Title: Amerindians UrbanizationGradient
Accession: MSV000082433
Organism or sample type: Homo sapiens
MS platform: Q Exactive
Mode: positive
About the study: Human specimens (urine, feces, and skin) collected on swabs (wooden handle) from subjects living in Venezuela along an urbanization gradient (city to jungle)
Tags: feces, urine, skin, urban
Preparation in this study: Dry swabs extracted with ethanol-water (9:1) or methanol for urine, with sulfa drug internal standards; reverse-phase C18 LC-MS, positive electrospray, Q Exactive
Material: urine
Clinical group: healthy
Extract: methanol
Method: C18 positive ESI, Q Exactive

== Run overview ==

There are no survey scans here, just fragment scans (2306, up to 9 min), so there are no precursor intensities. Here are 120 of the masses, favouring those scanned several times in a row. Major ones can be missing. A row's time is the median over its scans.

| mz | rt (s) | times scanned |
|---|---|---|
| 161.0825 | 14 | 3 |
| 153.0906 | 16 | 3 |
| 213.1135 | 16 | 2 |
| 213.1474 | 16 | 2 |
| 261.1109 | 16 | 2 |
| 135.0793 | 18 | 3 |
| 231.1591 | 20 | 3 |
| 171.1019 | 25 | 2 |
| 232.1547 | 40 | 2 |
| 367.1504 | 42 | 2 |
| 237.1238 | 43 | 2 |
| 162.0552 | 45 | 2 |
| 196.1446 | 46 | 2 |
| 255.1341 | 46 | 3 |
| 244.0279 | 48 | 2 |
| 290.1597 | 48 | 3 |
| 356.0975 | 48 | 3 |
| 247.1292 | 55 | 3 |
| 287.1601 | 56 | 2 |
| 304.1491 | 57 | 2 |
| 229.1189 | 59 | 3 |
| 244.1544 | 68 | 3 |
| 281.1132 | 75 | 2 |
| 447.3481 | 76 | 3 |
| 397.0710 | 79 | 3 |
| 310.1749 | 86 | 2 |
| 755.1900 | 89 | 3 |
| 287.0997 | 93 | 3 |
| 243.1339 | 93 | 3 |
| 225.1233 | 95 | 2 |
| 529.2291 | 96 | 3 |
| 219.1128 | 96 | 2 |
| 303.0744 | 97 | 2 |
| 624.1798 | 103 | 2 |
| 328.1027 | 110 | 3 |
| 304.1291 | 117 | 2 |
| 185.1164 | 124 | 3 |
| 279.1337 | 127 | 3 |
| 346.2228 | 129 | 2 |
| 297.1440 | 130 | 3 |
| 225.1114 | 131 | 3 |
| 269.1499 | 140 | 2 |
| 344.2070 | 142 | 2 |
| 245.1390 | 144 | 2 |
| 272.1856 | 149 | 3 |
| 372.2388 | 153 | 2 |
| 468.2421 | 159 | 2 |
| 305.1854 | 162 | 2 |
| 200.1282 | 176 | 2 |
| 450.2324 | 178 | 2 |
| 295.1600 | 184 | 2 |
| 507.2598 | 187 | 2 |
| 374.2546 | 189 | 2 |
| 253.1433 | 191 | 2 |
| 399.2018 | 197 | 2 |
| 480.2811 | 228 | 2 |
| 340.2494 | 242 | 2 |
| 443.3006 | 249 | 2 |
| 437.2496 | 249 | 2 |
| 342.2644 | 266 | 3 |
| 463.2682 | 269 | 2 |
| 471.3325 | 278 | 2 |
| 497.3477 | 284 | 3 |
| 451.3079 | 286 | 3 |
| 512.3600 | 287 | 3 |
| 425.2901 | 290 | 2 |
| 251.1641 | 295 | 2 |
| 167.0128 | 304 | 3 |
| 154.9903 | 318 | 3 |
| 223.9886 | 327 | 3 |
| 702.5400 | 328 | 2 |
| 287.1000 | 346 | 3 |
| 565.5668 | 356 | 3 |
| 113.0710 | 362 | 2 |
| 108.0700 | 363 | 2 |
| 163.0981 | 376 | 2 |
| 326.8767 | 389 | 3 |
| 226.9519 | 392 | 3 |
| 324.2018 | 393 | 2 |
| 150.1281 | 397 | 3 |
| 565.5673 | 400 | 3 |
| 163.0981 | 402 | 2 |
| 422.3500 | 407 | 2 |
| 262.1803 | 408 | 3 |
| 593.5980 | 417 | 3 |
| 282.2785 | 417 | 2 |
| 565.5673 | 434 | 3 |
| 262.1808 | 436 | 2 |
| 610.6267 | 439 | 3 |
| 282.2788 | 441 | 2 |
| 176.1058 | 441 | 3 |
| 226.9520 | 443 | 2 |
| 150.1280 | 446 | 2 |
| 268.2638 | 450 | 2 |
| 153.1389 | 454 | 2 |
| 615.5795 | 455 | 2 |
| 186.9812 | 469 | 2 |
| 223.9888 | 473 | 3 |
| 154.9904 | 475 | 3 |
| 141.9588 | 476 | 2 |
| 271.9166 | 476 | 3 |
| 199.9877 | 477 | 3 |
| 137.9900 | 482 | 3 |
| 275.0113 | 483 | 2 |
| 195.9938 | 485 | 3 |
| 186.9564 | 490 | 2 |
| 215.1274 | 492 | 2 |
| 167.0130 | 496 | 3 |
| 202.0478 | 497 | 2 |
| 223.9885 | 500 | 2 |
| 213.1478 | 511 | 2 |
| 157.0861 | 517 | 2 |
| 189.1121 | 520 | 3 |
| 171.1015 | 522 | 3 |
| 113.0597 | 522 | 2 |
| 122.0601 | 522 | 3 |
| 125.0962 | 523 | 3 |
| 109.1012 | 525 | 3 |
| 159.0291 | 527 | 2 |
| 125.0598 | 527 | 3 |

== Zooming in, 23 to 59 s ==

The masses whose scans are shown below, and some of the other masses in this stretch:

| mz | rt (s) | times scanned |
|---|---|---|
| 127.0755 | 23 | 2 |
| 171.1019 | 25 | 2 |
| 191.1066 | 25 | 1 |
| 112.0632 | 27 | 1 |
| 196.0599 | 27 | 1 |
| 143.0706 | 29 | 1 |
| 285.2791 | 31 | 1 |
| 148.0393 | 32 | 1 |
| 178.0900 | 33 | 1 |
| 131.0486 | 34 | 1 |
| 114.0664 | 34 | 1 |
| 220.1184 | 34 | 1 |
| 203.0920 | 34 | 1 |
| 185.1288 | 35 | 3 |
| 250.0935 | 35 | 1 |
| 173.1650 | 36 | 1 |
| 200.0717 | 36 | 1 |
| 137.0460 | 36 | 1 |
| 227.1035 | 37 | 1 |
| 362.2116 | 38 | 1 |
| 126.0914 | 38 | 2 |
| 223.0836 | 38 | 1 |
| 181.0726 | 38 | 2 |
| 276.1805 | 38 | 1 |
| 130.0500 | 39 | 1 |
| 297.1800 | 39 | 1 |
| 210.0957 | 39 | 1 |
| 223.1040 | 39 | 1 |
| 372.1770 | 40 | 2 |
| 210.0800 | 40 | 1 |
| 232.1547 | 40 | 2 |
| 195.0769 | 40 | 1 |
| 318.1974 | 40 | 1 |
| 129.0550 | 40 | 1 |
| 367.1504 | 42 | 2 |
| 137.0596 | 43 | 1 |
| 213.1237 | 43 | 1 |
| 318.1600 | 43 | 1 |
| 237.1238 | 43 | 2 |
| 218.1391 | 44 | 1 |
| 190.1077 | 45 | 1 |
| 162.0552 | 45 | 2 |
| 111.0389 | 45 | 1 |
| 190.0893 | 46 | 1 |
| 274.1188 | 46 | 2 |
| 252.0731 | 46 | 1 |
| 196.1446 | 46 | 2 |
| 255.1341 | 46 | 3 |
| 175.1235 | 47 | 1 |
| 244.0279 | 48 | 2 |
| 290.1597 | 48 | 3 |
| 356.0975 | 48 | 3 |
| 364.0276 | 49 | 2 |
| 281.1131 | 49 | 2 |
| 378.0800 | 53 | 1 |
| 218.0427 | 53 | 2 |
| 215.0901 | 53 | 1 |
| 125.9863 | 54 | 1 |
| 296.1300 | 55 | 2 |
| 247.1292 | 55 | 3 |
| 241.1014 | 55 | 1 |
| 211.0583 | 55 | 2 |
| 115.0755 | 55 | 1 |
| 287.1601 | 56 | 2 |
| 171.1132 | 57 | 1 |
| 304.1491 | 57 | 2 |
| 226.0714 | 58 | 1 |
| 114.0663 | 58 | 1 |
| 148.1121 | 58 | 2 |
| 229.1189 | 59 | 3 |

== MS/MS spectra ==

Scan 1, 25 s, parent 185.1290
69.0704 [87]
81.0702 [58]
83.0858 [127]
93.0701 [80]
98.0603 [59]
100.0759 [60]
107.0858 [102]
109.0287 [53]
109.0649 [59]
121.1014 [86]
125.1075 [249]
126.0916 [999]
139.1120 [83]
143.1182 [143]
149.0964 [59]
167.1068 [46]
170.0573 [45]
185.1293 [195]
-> Ion C9H17N2O2+, likely [M+H]+ of C9H16N2O2; structure open.
Possible structures for C9H16N2O2 [M+H]+ (probability):
- N-[3-(2-oxopyrrolidin-1-yl)propyl]acetamide, CC(=O)NCCCN1CCCC1=O 0.35
- not listed 0.65
Annotated peaks:
- 69.0704 C5H9+ loss of C4H8N2O2
- 81.0702 C6H9+ loss of C3H8N2O2
- 83.0858 C6H11+ loss of C3H6N2O2
- 93.0701 C7H9+ loss of C2H8N2O2
- 98.0603 C5H8NO+ loss of C4H9NO
- 100.0759 C5H10NO+ loss of C4H7NO
- 107.0858 C8H11+ loss of CH6N2O2
- 109.0649 C7H9O+ loss of C2H8N2O
- 125.1075 C7H13N2+ loss of C2H4O2
- 126.0916 C7H12NO+ loss of C2H5NO
- 143.1182 C7H15N2O+ loss of C2H2O
- 185.1293 C9H17N2O2+ precursor

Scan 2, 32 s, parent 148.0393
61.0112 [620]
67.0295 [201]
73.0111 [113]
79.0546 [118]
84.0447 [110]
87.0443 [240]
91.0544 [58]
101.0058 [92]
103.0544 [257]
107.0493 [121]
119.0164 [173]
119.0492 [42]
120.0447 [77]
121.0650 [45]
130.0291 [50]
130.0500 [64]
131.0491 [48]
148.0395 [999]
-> Ion C8H6NO2+, likely [M+H]+ of C8H5NO2; structure open. Some main peaks are unassigned, so the spectrum may be mixed.

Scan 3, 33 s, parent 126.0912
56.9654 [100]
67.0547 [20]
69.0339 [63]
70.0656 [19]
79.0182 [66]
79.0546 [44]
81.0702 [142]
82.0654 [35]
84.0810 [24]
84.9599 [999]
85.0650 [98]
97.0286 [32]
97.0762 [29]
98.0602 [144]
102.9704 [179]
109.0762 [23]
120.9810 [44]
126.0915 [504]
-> The ion is C7H12NO+. Possibly formed in the source. Some main peaks are unassigned, so the spectrum may be mixed.

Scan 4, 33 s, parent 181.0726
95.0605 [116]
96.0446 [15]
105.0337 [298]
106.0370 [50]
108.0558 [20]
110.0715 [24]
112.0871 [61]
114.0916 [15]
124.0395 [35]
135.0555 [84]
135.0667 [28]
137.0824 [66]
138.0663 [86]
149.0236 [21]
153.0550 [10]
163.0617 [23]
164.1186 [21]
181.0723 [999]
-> The ion is C7H9N4O2+.

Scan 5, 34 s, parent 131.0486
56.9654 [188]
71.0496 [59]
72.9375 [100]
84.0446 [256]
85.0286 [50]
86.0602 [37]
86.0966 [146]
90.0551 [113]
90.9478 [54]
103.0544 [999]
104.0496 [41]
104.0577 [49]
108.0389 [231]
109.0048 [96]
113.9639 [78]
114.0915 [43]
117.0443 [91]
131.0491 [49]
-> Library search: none. No confident formula. Losses from the precursor: CO to 103.0544. By mass alone: 117.0443 C7H5N2+, 103.0544 C8H7+.

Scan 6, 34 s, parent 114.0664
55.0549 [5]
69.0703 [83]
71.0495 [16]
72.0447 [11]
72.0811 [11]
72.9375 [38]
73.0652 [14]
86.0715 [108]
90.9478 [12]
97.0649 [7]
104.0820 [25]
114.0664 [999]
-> The ion is C4H8N3O+. This scan alone may not settle the call.

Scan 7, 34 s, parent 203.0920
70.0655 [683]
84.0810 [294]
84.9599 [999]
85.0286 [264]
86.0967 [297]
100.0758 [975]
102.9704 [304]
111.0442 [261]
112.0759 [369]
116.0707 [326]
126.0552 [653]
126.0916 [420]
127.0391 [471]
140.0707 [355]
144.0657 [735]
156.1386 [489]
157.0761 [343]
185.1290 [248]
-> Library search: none. No confident formula. By mass alone: 157.0761 C10H9N2+, 144.0657 C6H10NO3+, 126.0916 C7H12NO+, 126.0552 C6H8NO2+, 112.0759 C6H10NO+, 111.0442 C6H7O2+, 85.0286 C4H5O2+, 84.0810 C5H10N+, 70.0655 C4H8N+. Often a marker: 84.0810 (lysine or pipecolate immonium), 70.0655 (proline immonium); isomers are possible.

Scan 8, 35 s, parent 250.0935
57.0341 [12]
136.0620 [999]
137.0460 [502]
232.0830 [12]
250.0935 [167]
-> Ion C10H12N5O3+, likely [M+H]+ of C10H11N5O3; structure open.
Possible structures for C10H11N5O3 [M+H]+ (probability):
- Nc1ncnc2c1ncn2C1OC(CO)C2OC21 0.11
- Nc1ncnc2c1ncn2C1C=C(O)C(CO)O1 (in silico) 0.07
- Nc1ncnc2c1ncn2C1OC(CO)=CC1O 0.06
- 2-(6-aminopurin-9-yl)-5-methylideneoxolane-3,4-diol, C=C1OC(n2cnc3c(N)ncnc32)C(O)C1O 0.03
- not listed 0.73
Annotated peaks:
- 136.0620 C5H6N5+ loss of C5H6O3
- 137.0460 C5H5N4O+ loss of C5H7NO2
- 250.0935 C10H12N5O3+ precursor

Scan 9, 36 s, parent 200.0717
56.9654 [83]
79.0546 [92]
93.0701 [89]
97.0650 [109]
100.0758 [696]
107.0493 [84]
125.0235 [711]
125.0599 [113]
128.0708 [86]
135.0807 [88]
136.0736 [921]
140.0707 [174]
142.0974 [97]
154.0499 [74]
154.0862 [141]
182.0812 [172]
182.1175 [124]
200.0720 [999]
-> Ion C7H15NNaO2S+, likely [M+Na]+ of C7H15NO2S; structure open. Another ion of the same compound would help confirm this.
Annotated peaks:
- 79.0546 C6H7+
- 93.0701 C7H9+
- 97.0650 C6H9O+
- 100.0758 C5H10NO+ loss of C2H5NaOS
- 107.0493 C7H7O+
- 128.0708 C6H10NO2+
- 136.0736 C6H11NNaO+ loss of CH4OS
- 200.0720 C7H15NNaO2S+ precursor

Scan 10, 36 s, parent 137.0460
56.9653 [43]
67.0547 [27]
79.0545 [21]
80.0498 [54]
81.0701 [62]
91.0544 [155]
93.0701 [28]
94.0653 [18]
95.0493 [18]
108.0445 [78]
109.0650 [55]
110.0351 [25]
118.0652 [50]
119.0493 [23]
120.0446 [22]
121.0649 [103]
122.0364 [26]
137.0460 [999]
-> Ion C5H5N4O+, likely [M+H]+ of C5H4N4O; structure open.

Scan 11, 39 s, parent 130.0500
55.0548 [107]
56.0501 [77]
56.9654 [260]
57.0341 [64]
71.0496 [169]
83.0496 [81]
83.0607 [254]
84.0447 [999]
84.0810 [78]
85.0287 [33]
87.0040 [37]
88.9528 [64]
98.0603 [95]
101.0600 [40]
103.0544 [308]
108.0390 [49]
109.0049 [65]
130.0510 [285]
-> The ion is C5H8NO3+.
Possible structures (probability):
- glutamic acid, NC(CCC(=O)O)C(=O)O as [M+H-H2O]+ 0.22
- Pyroglutamic acid, O=C1CCC(C(=O)O)N1 as [M+H]+ 0.07
- not listed 0.71
Annotated peaks:
- 55.0548 C4H7+ loss of CHNO3
- 56.0501 C3H6N+ loss of C2H2O3
- 57.0341 C3H5O+ loss of C2H3NO2
- 71.0496 C4H7O+ loss of CHNO2
- 84.0447 C4H6NO+ loss of CH2O2
- 130.0510 C5H8NO3+ precursor

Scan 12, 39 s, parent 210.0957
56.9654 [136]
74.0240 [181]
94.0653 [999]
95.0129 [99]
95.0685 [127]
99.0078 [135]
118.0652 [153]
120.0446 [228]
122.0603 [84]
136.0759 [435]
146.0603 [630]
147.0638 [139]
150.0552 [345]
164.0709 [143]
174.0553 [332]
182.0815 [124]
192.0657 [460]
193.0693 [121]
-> Kynurenine, Nc1ccccc1C(=O)CC(N)C(=O)O; C10H12N2O3, [M+H]+. No standard was run. The selected precursor is its M+1 isotope peak.

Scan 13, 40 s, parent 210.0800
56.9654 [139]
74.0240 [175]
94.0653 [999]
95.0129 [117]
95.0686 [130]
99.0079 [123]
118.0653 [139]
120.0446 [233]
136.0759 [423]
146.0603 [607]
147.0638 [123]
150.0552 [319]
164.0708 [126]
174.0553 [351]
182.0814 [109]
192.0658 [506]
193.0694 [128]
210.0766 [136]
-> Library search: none. No confident formula. By mass alone: 118.0653 C8H8N+, 94.0653 C6H8N+, 74.0240 C2H4NO2+.

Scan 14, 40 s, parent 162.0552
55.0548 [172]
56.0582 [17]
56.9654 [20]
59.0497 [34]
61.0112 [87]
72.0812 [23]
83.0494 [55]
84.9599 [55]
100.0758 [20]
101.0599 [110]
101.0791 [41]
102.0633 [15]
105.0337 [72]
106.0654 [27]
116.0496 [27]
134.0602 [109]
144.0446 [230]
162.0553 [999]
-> The ion is C9H8NO2+.

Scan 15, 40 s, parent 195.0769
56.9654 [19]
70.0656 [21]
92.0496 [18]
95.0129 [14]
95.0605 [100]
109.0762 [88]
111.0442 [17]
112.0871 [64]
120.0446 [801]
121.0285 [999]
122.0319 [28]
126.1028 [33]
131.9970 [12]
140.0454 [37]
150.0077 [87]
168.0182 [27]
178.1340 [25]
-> Tentatively 4-Aminohippuric acid, Nc1ccc(C(=O)NCC(=O)O)cc1 (C9H10N2O3, [M+H]+).
Possible structures for C9H10N2O3 [M+H]+ (probability):
- 4-Aminohippuric acid, Nc1ccc(C(=O)NCC(=O)O)cc1 0.57
- not listed 0.43
Annotated peaks:
- 95.0605 C5H7N2+ loss of C4H4O3
- 109.0762 C6H9N2+ loss of C3H2O3
- 120.0446 C7H6NO+ loss of C2H5NO2
- 121.0285 C7H5O2+ loss of C2H6N2O

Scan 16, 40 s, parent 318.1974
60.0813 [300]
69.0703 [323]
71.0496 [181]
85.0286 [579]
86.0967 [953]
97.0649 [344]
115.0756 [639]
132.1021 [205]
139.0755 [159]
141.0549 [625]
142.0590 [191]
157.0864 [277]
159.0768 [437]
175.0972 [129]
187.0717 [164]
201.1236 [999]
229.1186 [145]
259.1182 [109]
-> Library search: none. No confident formula. By mass alone: 115.0756 C6H11O2+, 97.0649 C6H9O+, 86.0967 C5H12N+, 85.0286 C4H5O2+, 71.0496 C4H7O+, 69.0703 C5H9+, 60.0813 C3H10N+. Often a marker: 86.0967 (leucine or isoleucine immonium), 85.0286 (the acylcarnitine marker); isomers are possible.

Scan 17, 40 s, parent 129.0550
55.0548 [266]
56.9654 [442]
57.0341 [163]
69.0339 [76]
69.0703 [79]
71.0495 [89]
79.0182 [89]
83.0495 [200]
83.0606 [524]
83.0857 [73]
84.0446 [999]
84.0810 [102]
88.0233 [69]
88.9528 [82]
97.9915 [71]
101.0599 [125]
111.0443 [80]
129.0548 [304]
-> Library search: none. No confident formula. Losses from the precursor: CO to 101.0599, CH2O2 to 83.0495, C2H2O3 to 55.0548. By mass alone: 111.0443 C6H7O2+, 101.0599 C5H9O2+, 84.0446 C4H6NO+, 83.0606 C4H7N2+, 83.0495 C5H7O+, 71.0495 C4H7O+, 69.0703 C5H9+, 69.0339 C4H5O+, 57.0341 C3H5O+, 55.0548 C4H7+. Often a marker: 84.0446 (glutamate or glutamine fragment); isomers are possible.

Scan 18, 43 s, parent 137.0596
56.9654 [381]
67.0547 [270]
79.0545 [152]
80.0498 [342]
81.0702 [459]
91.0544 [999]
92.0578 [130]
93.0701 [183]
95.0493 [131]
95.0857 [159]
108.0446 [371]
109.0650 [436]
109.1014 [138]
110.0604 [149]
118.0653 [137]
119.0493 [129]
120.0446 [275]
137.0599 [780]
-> The ion is C8H9O2+. Possibly formed in the source.
Annotated peaks:
- 67.0547 C5H7+ loss of C3H2O2
- 79.0545 C6H7+ loss of C2H2O2
- 81.0702 C6H9+ loss of C2O2
- 91.0544 C7H7+ loss of CH2O2
- 93.0701 C7H9+ loss of CO2
- 95.0493 C6H7O+ loss of C2H2O
- 109.0650 C7H9O+ loss of CO
- 119.0493 C8H7O+ loss of H2O
- 137.0599 C8H9O2+ precursor

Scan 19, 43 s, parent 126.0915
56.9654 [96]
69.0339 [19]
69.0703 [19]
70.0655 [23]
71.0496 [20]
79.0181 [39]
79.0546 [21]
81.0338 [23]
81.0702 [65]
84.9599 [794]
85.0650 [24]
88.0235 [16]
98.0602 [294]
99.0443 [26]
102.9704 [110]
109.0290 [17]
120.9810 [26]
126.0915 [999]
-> The ion is C7H12NO+. Possibly formed in the source.

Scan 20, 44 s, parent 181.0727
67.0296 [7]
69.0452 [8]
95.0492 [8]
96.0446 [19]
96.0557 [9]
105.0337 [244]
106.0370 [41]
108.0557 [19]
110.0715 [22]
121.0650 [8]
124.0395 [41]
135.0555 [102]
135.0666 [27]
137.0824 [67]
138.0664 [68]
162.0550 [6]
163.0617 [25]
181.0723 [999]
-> The ion is C7H9N4O2+.

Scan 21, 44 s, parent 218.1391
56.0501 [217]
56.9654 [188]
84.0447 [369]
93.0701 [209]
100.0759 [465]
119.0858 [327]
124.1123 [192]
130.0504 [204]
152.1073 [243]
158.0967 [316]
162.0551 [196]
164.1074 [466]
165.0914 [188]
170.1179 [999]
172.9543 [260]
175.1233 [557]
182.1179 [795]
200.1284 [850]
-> The ion is C10H20NO4+.
Annotated peaks:
- 56.0501 C3H6N+ loss of C7H14O4
- 84.0447 C4H6NO+ loss of C6H14O3
- 93.0701 C7H9+
- 100.0759 C5H10NO+ loss of C5H10O3
- 119.0858 C9H11+
- 124.1123 C8H14N+ loss of C2H6O4
- 130.0504 C5H8NO3+ loss of C5H12O
- 152.1073 C9H14NO+
- 164.1074 C10H14NO+ loss of 3 H2O
- 165.0914 C10H13O2+ loss of 2 H2O + NH3
- 170.1179 C9H16NO2+ loss of CH4O2
- 182.1179 C10H16NO2+ loss of 2 H2O
- 200.1284 C10H18NO3+ loss of H2O

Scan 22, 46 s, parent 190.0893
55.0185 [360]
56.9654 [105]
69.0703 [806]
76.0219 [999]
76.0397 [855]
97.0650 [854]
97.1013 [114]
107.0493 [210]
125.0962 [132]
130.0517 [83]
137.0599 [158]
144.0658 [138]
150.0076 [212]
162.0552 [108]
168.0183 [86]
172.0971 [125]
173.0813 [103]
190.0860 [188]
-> Tentative composition C8H16NO2S+.
Annotated peaks:
- 55.0185 C3H3O+ loss of C5H13NOS
- 69.0703 C5H9+ loss of C3H7NO2S
- 76.0219 C2H6NS+ loss of C6H10O2
- 76.0397 C2H6NO2+ loss of C6H10S
- 97.0650 C6H9O+ loss of C2H7NOS
- 97.1013 C7H13+ loss of CH3NO2S
- 107.0493 C7H7O+
- 125.0962 C8H13O+ loss of H3NOS

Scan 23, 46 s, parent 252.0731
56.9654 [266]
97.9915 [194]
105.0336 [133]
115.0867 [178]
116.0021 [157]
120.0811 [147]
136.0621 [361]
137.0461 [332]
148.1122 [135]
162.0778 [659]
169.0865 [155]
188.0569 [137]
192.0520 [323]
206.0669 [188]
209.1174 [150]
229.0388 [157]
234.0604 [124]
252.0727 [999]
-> Ion C9H10N5O4+, likely [M+H]+ of C9H9N5O4; structure open. Class: Carboxylic acids and derivatives.
Possible structures for C9H9N5O4 [M+H]+ (probability):
- 2-(9H-purin-6-ylamino)butanedioic acid, O=C(O)CC(Nc1ncnc2[nH]cnc12)C(=O)O 0.45
- O=C(O)CC(N=c1ncnc2[nH][nH]cc1-2)C(=O)O (in silico) 0.03
- not listed 0.52
Annotated peaks:
- 136.0621 C5H6N5+ loss of C4H4O4
- 137.0461 C5H5N4O+ loss of C4H5NO3
- 162.0778 C7H8N5+ loss of C2H2O4
- 188.0569 C8H6N5O+ loss of CH2O2 + H2O
- 192.0520 C7H6N5O2+ loss of C2H4O2
- 206.0669 C8H8N5O2+ loss of CH2O2
- 252.0727 C9H10N5O4+ precursor

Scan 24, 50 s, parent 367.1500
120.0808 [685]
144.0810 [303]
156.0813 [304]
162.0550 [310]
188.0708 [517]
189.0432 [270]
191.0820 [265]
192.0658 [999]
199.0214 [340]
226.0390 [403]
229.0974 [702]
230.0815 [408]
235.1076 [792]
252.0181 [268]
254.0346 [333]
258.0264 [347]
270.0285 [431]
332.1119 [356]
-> Tentatively 1-beta-D-Glucopyranosyl-L-tryptophan, NC(Cc1cn(C2OC(CO)C(O)C(O)C2O)c2ccccc12)C(=O)O or a related isomer (C17H22N2O7, [M+H]+).
Possible structures for C17H22N2O7 [M+H]+ (probability):
- 1-beta-D-Glucopyranosyl-L-tryptophan, NC(Cc1cn(C2OC(CO)C(O)C(O)C2O)c2ccccc12)C(=O)O 0.25
- Tryptophan 2-C-mannoside, NC(Cc1c(C2OC(CO)C(O)C(O)C2O)[nH]c2ccccc12)C(=O)O 0.05
- not listed 0.70
Annotated peaks:
- 120.0808 C8H10N+
- 144.0810 C10H10N+
- 156.0813 C11H10N+
- 162.0550 C9H8NO2+
- 188.0708 C11H10NO2+ loss of C6H13NO5
- 189.0432 C10H7NO3+•
- 191.0820 C10H11N2O2+ loss of C7H12O5
- 192.0658 C10H10NO3+ loss of C7H13NO4
- 229.0974 C13H13N2O2+ loss of C4H10O5
- 230.0815 C13H12NO3+ loss of C4H11NO4
- 235.1076 C12H15N2O3+ loss of C5H8O4
- 332.1119 C17H18NO6+ loss of H2O + NH3

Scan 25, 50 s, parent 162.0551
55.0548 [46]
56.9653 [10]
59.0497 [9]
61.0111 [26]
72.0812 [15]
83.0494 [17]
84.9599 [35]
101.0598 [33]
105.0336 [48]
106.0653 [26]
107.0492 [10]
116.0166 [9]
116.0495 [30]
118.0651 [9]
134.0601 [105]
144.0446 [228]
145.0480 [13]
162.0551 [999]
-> The ion is C9H8NO2+.
Annotated peaks:
- 105.0336 C7H5O+ loss of C2H3NO
- 106.0653 C7H8N+ loss of C2O2
- 107.0492 C7H7O+ loss of C2HNO
- 116.0495 C8H6N+ loss of CH2O2
- 134.0601 C8H8NO+ loss of CO
- 144.0446 C9H6NO+ loss of H2O
- 162.0551 C9H8NO2+ precursor

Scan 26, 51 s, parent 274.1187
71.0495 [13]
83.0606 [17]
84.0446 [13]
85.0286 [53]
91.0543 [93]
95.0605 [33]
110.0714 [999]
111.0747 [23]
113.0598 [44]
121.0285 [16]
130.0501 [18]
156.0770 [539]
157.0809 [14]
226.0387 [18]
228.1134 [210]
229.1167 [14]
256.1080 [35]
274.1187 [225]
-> Level 2: C14H15N3O3 | [M+H]+ | O=C(Cc1ccccc1)NC(Cc1cnc[nH]1)C(=O)O.
Annotated peaks:
- 83.0606 C4H7N2+ loss of C10H9NO3
- 91.0543 C7H7+ benzyl/tropylium
- 95.0605 C5H7N2+ loss of C9H9NO3
- 110.0714 C5H8N3+ histidine immonium
- 156.0770 C6H10N3O2+ loss of C8H6O
- 228.1134 C13H14N3O+ loss of CH2O2
- 256.1080 C14H14N3O2+ loss of H2O
- 274.1187 C14H16N3O3+ precursor

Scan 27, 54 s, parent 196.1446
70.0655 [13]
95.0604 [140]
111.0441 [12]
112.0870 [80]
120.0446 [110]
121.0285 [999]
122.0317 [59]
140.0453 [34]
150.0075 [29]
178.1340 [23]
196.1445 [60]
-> The ion is C10H18N3O+. This scan alone may not settle the call. Some main peaks are unassigned, so the spectrum may be mixed.

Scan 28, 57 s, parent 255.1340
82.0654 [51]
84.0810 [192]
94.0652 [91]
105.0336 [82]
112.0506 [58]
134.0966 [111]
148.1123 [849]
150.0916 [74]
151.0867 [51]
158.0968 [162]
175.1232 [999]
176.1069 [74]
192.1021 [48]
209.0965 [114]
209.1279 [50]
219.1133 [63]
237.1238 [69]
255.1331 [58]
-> Tentatively pyrraline, NC(CCCCn1c(C=O)ccc1CO)C(=O)O (C12H18N2O4, [M+H]+). Class: Carboxylic acids and derivatives.
Possible structures for C12H18N2O4 [M+H]+ (probability):
- pyrraline, NC(CCCCn1c(C=O)ccc1CO)C(=O)O 0.68
- NC(CCCCc1cc(CO)[nH]c1C=O)C(=O)O 0.04
- not listed 0.28
Annotated peaks:
- 82.0654 C5H8N+ loss of C7H11NO4
- 84.0810 C5H10N+ loss of C7H9NO4
- 94.0652 C6H8N+ loss of C6H11NO4
- 105.0336 C7H5O+ loss of C5H14N2O3
- 134.0966 C9H12N+ loss of C3H7NO4
- 148.1123 C10H14N+ loss of C2H5NO4
- 150.0916 C9H12NO+ loss of C3H7NO3
- 151.0867 C8H11N2O+ loss of C4H8O3
- 158.0968 C11H12N+
- 175.1232 C11H15N2+ loss of CH4O4
- 176.1069 C11H14NO+ loss of CH5NO3
- 192.1021 C11H14NO2+ loss of CH5NO2
- 209.1279 C11H17N2O2+ loss of CH2O2
- 219.1133 C12H15N2O2+ loss of 2 H2O
- 237.1238 C12H17N2O3+ loss of H2O
- 255.1331 C12H19N2O4+ precursor

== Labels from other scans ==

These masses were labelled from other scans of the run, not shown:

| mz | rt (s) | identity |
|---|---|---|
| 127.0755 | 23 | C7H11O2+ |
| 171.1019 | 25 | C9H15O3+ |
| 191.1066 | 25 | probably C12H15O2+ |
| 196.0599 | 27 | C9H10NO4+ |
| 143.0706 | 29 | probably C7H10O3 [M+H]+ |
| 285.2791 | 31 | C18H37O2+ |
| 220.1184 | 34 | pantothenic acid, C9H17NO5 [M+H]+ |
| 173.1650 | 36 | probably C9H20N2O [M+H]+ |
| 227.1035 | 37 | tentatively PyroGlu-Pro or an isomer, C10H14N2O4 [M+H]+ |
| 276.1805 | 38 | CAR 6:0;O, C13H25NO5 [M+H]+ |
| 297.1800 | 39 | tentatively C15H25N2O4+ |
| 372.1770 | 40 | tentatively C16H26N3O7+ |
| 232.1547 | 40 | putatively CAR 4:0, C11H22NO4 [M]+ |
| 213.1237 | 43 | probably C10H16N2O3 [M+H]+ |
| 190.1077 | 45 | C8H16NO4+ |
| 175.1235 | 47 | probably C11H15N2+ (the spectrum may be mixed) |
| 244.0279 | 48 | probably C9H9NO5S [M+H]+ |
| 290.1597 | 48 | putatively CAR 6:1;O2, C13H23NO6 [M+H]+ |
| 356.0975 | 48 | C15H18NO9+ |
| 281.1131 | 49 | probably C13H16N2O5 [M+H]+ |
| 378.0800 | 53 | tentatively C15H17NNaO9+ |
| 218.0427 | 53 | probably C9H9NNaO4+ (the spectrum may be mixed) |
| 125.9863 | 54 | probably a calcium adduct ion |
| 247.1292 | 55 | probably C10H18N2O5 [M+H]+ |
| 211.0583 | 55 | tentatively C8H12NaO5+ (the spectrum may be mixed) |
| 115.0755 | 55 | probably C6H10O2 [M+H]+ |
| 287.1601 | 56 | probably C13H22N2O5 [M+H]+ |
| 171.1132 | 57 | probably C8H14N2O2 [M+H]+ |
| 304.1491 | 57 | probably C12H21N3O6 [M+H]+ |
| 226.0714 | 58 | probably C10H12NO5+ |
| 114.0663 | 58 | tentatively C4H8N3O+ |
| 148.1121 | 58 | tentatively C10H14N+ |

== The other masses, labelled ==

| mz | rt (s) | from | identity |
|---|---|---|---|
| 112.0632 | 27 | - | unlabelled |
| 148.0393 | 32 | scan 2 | probably C8H5NO2 [M+H]+ (the spectrum may be mixed) |
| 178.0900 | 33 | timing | probably [M+H]+ of the molecule that gives 200.0717 (C7H15NO2S) |
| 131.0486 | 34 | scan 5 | unlabelled |
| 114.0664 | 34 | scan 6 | probably C4H8N3O+ |
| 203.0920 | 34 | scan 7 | unlabelled |
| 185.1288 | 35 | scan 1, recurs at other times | probably C9H16N2O2 [M+H]+ (perhaps background, or a peak's tail) |
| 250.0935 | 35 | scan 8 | probably C10H11N5O3 [M+H]+ |
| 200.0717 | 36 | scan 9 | probably C7H15NO2S [M+Na]+ |
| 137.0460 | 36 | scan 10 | probably C5H4N4O [M+H]+ |
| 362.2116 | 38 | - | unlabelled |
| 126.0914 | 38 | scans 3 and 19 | probably C7H12NO+ (the spectrum may be mixed) |
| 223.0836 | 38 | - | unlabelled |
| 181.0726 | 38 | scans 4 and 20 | probably C7H9N4O2+ |
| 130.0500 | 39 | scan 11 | C5H8NO3+ |
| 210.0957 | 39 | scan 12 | perhaps an isotope peak of C10H13N2O3+ |
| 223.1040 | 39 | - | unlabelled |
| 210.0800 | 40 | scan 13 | unlabelled |
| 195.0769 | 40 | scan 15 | tentatively 4-Aminohippuric acid, C9H10N2O3 [M+H]+ |
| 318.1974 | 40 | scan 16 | unlabelled |
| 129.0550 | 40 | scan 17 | unlabelled |
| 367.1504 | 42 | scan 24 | tentatively 1-beta-D-Glucopyranosyl-L-tryptophan or an isomer, C17H22N2O7 [M+H]+ |
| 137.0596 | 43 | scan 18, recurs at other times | C8H9O2+ (perhaps background, or a peak's tail) |
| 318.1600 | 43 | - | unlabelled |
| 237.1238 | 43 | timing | probably [M+H-H2O]+ of the molecule that gives 255.1341 (tentatively pyrraline) |
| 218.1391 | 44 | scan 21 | C10H20NO4+ |
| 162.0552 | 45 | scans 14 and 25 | probably C9H8NO2+ |
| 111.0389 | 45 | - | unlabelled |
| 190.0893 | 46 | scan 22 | tentatively C8H16NO2S+ |
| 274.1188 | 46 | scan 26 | putatively O=C(Cc1ccccc1)NC(Cc1cnc[nH]1)C(=O)O, C14H15N3O3 [M+H]+ |
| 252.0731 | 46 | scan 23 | probably C9H9N5O4 [M+H]+ |
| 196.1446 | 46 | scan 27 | probably C10H18N3O+ (the spectrum may be mixed) |
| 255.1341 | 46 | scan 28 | tentatively pyrraline, C12H18N2O4 [M+H]+ |
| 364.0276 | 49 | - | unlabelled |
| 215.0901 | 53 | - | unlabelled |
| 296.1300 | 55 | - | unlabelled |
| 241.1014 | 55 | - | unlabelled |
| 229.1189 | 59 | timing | probably [M+H-H2O]+ of the molecule that gives 247.1292 (C10H18N2O5) |

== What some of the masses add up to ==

- At 36 s, 2 masses probably come from one molecule, C7H15NO2S: 200.0717 [M+Na]+ and 178.0900 [M+H]+.
- At 46 s, 2 masses probably come from one molecule, tentatively pyrraline (C12H18N2O4): 255.1341 [M+H]+ and 237.1238 [M+H-H2O]+.
- At 55 s, 2 masses probably come from one molecule, C10H18N2O5: 247.1292 [M+H]+ and 229.1189 [M+H-H2O]+.